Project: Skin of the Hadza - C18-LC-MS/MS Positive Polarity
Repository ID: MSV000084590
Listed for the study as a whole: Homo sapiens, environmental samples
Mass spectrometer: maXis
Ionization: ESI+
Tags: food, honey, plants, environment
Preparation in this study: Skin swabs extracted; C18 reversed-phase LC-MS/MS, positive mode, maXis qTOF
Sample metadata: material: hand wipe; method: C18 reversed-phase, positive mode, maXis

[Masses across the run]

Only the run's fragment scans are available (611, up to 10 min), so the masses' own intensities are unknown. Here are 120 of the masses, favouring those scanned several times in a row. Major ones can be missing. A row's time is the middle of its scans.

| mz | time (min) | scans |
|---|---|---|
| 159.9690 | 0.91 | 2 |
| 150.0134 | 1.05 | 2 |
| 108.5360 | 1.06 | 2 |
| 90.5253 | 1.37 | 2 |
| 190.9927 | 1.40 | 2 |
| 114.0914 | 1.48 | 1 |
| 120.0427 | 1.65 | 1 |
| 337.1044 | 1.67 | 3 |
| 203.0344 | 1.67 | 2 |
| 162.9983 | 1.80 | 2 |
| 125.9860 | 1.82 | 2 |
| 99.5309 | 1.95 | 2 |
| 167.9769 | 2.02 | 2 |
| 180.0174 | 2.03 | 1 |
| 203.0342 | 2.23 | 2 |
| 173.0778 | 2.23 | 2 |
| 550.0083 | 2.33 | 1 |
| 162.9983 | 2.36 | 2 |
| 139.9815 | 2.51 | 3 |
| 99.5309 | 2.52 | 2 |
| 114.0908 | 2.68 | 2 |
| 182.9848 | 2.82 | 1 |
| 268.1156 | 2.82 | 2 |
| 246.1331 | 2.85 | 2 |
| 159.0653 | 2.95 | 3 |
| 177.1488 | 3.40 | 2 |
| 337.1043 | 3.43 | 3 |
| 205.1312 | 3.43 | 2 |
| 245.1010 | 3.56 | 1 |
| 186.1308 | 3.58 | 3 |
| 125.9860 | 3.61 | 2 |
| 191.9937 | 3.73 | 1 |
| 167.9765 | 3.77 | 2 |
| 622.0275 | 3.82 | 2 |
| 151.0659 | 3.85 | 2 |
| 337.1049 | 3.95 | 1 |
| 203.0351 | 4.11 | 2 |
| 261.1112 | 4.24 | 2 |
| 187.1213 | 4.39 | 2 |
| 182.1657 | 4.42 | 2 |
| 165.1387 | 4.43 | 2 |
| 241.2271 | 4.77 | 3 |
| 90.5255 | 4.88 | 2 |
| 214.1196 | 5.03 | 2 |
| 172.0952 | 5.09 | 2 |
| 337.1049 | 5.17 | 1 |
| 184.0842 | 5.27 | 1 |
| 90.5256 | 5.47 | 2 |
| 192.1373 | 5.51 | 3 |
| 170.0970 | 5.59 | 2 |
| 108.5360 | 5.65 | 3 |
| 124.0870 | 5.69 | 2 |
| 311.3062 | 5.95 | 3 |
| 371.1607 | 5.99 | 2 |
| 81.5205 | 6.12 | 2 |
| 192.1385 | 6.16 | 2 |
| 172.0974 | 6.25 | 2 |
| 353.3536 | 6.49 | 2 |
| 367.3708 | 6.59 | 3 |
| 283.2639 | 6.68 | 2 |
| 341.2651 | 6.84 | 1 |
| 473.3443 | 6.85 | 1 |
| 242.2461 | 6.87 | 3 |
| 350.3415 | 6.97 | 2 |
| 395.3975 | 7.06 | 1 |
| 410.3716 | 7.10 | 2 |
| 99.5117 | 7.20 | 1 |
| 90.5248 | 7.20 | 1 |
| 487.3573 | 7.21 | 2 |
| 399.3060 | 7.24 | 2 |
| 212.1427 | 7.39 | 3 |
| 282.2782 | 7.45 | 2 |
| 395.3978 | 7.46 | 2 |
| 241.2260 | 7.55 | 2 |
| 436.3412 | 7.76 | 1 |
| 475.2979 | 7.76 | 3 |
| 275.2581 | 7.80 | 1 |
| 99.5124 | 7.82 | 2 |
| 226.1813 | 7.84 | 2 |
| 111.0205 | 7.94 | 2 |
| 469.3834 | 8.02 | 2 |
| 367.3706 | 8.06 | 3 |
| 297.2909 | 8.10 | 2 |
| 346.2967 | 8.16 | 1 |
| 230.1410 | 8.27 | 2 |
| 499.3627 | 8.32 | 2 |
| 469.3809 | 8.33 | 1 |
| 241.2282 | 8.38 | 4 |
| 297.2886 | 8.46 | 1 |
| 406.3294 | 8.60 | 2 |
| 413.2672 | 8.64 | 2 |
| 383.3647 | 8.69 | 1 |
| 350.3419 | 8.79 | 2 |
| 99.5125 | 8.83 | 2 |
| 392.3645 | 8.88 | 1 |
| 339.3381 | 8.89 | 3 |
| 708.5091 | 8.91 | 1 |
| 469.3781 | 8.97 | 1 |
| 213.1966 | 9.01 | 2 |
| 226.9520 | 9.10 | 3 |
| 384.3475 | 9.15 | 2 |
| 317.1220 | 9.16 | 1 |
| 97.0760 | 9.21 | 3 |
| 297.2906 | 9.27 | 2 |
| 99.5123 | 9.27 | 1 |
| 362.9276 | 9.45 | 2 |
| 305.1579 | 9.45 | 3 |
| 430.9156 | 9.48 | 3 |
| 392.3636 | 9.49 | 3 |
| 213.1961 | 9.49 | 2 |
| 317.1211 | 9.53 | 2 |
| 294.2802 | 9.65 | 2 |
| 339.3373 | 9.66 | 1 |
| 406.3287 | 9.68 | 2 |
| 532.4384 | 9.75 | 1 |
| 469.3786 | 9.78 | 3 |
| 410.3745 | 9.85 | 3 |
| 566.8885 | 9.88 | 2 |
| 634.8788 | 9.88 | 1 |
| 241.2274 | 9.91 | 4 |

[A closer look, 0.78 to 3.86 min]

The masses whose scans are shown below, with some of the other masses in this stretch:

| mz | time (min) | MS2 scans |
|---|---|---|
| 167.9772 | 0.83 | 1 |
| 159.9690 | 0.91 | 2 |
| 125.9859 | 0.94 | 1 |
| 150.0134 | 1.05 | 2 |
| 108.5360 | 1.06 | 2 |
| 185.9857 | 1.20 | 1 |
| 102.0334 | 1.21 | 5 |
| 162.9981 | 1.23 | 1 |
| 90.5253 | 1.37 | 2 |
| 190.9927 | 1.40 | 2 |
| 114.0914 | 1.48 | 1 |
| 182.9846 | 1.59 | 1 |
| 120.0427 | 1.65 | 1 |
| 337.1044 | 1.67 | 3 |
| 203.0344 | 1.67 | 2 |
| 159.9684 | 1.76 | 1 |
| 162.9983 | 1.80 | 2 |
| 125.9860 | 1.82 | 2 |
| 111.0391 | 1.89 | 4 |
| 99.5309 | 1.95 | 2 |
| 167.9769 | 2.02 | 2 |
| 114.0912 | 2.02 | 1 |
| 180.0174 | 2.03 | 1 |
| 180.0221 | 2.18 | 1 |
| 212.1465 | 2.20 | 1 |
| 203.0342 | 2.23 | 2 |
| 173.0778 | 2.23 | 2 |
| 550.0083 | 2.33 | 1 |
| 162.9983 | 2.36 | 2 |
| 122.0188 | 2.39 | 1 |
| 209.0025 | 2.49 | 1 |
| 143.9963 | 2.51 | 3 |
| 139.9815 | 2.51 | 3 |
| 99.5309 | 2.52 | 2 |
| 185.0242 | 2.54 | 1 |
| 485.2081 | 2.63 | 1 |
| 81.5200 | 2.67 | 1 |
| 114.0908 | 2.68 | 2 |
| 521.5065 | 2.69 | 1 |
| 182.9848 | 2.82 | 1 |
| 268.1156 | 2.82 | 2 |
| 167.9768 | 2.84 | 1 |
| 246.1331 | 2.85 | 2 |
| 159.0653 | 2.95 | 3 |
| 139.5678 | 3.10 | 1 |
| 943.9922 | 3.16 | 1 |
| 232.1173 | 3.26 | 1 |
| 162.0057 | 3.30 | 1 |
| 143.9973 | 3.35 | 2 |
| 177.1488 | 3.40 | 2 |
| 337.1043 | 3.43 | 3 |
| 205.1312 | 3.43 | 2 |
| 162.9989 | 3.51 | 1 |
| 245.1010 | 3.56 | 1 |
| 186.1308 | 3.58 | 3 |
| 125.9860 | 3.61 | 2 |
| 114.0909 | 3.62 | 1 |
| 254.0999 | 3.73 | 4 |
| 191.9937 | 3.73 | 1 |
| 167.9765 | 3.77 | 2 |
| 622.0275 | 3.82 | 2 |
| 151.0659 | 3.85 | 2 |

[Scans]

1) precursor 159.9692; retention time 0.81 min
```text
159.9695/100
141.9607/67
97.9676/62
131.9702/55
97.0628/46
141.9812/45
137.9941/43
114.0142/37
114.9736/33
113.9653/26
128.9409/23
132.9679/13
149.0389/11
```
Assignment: Ion formula probably C4H2NO4S+. The call may need more than this one scan.

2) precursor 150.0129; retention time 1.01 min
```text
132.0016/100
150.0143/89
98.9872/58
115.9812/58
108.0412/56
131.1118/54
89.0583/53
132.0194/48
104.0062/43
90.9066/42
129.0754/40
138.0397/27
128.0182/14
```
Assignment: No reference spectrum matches. No confident formula. Precursor loses H2O to 132.0016, CH2O2 to 104.0062.

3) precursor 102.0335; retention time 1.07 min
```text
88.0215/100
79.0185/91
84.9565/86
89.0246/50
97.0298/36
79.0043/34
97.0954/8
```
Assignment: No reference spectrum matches. No confident formula.

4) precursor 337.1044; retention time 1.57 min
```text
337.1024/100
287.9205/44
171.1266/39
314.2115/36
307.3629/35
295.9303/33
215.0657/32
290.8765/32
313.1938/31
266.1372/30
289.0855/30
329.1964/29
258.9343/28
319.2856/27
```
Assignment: Ion formula probably C18H18NaO5+. Another ion of the same compound would help confirm this. Some main peaks are unassigned, so the spectrum may be mixed.

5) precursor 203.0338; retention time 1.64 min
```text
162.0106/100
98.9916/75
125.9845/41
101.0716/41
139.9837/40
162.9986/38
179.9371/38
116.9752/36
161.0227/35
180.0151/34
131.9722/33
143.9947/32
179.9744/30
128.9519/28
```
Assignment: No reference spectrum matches. No confident formula. Precursor loses C2H2O to 161.0227.

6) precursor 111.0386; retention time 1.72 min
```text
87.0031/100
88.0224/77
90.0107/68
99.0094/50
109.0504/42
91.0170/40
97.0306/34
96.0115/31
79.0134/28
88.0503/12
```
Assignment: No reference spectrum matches. No confident formula. Precursor loses CH4O to 79.0134.

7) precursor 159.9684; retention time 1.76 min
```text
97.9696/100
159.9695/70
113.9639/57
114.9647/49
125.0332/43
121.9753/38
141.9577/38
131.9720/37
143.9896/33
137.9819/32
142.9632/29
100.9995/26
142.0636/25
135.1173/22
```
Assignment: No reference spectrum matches. No confident formula. Precursor loses H2O to 141.9577, CH2O2 to 113.9639.

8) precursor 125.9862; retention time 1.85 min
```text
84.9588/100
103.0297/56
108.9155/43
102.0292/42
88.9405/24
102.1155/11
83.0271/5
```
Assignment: Reads as inorganic or metal-containing ion. This scan alone may not settle the call.

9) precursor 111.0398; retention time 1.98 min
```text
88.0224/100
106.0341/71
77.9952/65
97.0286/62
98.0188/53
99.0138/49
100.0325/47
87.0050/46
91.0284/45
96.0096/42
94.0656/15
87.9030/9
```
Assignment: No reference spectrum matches. No confident formula.

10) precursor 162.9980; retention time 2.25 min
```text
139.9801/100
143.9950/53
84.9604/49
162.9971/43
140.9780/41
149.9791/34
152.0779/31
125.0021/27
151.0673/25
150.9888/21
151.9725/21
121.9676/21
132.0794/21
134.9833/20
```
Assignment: Reads as inorganic or metal-containing ion. This scan alone may not settle the call.

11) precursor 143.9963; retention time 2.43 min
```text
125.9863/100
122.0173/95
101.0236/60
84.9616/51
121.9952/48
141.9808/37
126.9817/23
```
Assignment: Reads as inorganic or metal-containing ion. This scan alone may not settle the call.

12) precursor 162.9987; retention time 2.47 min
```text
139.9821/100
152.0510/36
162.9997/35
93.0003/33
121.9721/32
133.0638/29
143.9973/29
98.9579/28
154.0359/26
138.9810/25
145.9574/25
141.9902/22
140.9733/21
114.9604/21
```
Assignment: Reads as inorganic or metal-containing ion. This scan alone may not settle the call.

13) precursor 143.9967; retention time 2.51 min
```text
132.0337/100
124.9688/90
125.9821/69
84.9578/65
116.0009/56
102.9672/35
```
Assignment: Reads as inorganic or metal-containing ion. This scan alone may not settle the call.

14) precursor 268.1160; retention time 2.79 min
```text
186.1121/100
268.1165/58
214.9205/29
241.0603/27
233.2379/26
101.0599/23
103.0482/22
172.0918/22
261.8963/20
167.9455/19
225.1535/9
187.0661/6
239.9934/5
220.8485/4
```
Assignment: Ion formula probably C11H19NNaO5+. Another ion of the same compound would help confirm this.

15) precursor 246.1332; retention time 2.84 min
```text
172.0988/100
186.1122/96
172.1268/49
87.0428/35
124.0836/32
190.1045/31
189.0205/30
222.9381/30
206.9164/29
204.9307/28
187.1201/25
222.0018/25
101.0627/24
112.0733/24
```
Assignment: Ion formula probably C11H20NO5+. This scan alone may not settle the call. Some main peaks are unassigned, so the spectrum may be mixed.

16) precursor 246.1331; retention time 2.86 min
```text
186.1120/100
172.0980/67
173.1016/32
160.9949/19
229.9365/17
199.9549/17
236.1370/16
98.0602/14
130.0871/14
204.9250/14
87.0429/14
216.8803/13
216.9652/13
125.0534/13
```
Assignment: Ion formula probably C11H20NO5+. This scan alone may not settle the call. Some main peaks are unassigned, so the spectrum may be mixed.

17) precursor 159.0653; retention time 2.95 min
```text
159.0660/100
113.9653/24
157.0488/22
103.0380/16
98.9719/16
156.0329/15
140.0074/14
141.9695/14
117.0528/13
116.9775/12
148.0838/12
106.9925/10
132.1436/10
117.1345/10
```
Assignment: Ion formula probably C7H11O4+. This scan alone may not settle the call.

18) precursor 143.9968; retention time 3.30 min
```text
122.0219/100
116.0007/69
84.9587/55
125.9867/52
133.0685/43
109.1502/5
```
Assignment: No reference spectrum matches. No confident formula. Precursor loses H2O to 125.9867, CO to 116.0007.

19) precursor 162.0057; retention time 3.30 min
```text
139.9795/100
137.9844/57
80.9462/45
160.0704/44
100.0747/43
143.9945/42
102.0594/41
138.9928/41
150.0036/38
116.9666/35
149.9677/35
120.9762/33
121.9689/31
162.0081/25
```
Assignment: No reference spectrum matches. No confident formula. Precursor loses H2O to 143.9945.

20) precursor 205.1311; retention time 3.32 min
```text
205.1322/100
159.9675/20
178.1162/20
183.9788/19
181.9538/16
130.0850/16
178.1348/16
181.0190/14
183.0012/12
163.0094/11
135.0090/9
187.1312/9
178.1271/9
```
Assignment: Composition C10H18N2NaO+; not identified further. Another ion of the same compound would help confirm this.

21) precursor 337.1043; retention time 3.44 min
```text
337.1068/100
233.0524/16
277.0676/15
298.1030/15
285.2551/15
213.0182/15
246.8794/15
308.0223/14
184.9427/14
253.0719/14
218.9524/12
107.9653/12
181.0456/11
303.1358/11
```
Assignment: Ion formula probably C18H18NaO5+. Another ion of the same compound would help confirm this. Some main peaks are unassigned, so the spectrum may be mixed.

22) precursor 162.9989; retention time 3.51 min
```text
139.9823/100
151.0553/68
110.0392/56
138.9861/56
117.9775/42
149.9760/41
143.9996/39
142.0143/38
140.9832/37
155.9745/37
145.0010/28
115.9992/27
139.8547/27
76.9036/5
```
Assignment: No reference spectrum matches. No confident formula. Precursor loses CH3NO to 117.9775.

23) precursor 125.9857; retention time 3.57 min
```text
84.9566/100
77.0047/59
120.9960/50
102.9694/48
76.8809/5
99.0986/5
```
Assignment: Reads as inorganic or metal-containing ion. This scan alone may not settle the call.

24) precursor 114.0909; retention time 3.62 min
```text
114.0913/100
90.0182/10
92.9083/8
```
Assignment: Composition C6H12NO+; not identified further. This scan alone may not settle the call.

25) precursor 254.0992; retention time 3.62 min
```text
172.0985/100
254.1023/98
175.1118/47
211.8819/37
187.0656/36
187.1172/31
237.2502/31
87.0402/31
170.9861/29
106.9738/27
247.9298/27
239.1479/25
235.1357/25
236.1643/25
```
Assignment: Ion formula probably C10H17NNaO5+. Another ion of the same compound would help confirm this. Some main peaks are unassigned, so the spectrum may be mixed.

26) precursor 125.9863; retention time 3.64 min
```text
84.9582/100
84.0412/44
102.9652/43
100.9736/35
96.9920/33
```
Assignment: Reads as inorganic or metal-containing ion. This scan alone may not settle the call.

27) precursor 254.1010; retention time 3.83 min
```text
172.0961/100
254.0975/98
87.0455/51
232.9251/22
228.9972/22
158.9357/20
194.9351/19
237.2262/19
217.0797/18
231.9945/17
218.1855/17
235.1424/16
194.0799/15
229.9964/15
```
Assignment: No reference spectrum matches. No confident formula. Precursor loses C2H4O2 to 194.0799. By mass alone: 87.0455 C4H7O2+.

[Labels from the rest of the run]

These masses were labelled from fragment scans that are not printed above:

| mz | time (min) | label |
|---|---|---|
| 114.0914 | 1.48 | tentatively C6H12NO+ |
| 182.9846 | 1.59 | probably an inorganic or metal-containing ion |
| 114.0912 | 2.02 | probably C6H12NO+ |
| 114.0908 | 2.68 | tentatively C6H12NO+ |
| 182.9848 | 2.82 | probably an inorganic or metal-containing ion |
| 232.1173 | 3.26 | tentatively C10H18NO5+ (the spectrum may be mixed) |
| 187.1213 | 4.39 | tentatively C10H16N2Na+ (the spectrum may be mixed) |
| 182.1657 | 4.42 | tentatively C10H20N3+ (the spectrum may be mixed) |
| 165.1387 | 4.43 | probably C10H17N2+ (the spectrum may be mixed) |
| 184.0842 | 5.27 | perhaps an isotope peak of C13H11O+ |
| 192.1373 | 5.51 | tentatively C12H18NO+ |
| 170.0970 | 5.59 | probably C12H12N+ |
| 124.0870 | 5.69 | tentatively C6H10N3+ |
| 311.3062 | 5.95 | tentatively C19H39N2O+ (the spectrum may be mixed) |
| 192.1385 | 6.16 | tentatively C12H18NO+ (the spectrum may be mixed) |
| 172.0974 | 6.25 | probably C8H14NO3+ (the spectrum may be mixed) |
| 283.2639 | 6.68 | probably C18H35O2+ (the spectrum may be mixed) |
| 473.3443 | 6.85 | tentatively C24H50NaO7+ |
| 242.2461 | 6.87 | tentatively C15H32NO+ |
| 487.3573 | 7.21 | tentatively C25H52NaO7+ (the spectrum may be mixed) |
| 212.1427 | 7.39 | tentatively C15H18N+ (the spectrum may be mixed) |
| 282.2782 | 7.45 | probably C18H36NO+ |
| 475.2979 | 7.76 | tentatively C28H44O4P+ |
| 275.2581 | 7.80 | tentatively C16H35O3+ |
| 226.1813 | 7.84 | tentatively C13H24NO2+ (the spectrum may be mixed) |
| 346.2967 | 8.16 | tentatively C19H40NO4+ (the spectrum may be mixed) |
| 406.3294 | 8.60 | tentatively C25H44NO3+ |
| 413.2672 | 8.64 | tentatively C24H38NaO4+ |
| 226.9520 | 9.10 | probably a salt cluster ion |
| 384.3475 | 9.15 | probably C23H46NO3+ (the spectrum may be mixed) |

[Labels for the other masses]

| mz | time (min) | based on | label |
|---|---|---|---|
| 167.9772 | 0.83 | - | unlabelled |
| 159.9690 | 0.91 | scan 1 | tentatively C4H2NO4S+ |
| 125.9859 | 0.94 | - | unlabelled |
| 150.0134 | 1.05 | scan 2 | unlabelled |
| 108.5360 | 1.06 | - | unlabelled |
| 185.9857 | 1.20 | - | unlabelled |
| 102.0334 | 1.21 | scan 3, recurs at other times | unlabelled (perhaps background, or a peak's tail) |
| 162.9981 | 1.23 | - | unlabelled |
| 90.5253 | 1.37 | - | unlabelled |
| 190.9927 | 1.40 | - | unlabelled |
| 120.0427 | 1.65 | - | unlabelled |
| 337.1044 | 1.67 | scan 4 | tentatively C18H18NaO5+ (the spectrum may be mixed) |
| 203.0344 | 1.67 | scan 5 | unlabelled |
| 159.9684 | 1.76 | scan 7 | unlabelled |
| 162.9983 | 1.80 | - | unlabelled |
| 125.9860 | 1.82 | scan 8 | probably an inorganic or metal-containing ion |
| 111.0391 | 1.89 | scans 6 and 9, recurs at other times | unlabelled (perhaps background, or a peak's tail) |
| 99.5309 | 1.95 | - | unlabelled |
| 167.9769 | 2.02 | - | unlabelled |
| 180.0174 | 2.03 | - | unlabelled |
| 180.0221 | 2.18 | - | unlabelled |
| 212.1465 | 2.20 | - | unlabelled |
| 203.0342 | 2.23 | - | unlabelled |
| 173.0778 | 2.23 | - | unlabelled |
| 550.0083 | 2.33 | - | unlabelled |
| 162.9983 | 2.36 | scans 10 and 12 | probably an inorganic or metal-containing ion |
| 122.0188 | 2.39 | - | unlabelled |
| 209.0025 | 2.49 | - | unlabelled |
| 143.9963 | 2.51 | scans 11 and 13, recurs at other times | probably an inorganic or metal-containing ion (perhaps background, or a peak's tail) |
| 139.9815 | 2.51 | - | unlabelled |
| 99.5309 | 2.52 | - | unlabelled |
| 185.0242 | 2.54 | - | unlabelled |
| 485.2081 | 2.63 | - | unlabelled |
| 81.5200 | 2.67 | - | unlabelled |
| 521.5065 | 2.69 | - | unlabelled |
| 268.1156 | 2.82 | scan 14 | tentatively C11H19NNaO5+ |
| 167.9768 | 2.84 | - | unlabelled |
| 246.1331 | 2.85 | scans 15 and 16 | tentatively C11H20NO5+ (the spectrum may be mixed) |
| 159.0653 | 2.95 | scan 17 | tentatively C7H11O4+ |
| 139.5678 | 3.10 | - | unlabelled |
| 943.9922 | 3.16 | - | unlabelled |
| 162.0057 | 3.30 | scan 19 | unlabelled |
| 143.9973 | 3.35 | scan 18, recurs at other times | unlabelled (perhaps background, or a peak's tail) |
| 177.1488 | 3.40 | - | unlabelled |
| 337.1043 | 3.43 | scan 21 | tentatively C18H18NaO5+ (the spectrum may be mixed) |
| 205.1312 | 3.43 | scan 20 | probably C10H18N2NaO+ |
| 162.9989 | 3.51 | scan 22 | unlabelled |
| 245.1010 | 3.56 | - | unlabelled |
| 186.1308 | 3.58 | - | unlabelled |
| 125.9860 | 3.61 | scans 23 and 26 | probably an inorganic or metal-containing ion |
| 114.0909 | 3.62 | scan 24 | probably C6H12NO+ |
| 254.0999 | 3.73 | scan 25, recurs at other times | tentatively C10H17NNaO5+ (the spectrum may be mixed) (perhaps background, or a peak's tail) |
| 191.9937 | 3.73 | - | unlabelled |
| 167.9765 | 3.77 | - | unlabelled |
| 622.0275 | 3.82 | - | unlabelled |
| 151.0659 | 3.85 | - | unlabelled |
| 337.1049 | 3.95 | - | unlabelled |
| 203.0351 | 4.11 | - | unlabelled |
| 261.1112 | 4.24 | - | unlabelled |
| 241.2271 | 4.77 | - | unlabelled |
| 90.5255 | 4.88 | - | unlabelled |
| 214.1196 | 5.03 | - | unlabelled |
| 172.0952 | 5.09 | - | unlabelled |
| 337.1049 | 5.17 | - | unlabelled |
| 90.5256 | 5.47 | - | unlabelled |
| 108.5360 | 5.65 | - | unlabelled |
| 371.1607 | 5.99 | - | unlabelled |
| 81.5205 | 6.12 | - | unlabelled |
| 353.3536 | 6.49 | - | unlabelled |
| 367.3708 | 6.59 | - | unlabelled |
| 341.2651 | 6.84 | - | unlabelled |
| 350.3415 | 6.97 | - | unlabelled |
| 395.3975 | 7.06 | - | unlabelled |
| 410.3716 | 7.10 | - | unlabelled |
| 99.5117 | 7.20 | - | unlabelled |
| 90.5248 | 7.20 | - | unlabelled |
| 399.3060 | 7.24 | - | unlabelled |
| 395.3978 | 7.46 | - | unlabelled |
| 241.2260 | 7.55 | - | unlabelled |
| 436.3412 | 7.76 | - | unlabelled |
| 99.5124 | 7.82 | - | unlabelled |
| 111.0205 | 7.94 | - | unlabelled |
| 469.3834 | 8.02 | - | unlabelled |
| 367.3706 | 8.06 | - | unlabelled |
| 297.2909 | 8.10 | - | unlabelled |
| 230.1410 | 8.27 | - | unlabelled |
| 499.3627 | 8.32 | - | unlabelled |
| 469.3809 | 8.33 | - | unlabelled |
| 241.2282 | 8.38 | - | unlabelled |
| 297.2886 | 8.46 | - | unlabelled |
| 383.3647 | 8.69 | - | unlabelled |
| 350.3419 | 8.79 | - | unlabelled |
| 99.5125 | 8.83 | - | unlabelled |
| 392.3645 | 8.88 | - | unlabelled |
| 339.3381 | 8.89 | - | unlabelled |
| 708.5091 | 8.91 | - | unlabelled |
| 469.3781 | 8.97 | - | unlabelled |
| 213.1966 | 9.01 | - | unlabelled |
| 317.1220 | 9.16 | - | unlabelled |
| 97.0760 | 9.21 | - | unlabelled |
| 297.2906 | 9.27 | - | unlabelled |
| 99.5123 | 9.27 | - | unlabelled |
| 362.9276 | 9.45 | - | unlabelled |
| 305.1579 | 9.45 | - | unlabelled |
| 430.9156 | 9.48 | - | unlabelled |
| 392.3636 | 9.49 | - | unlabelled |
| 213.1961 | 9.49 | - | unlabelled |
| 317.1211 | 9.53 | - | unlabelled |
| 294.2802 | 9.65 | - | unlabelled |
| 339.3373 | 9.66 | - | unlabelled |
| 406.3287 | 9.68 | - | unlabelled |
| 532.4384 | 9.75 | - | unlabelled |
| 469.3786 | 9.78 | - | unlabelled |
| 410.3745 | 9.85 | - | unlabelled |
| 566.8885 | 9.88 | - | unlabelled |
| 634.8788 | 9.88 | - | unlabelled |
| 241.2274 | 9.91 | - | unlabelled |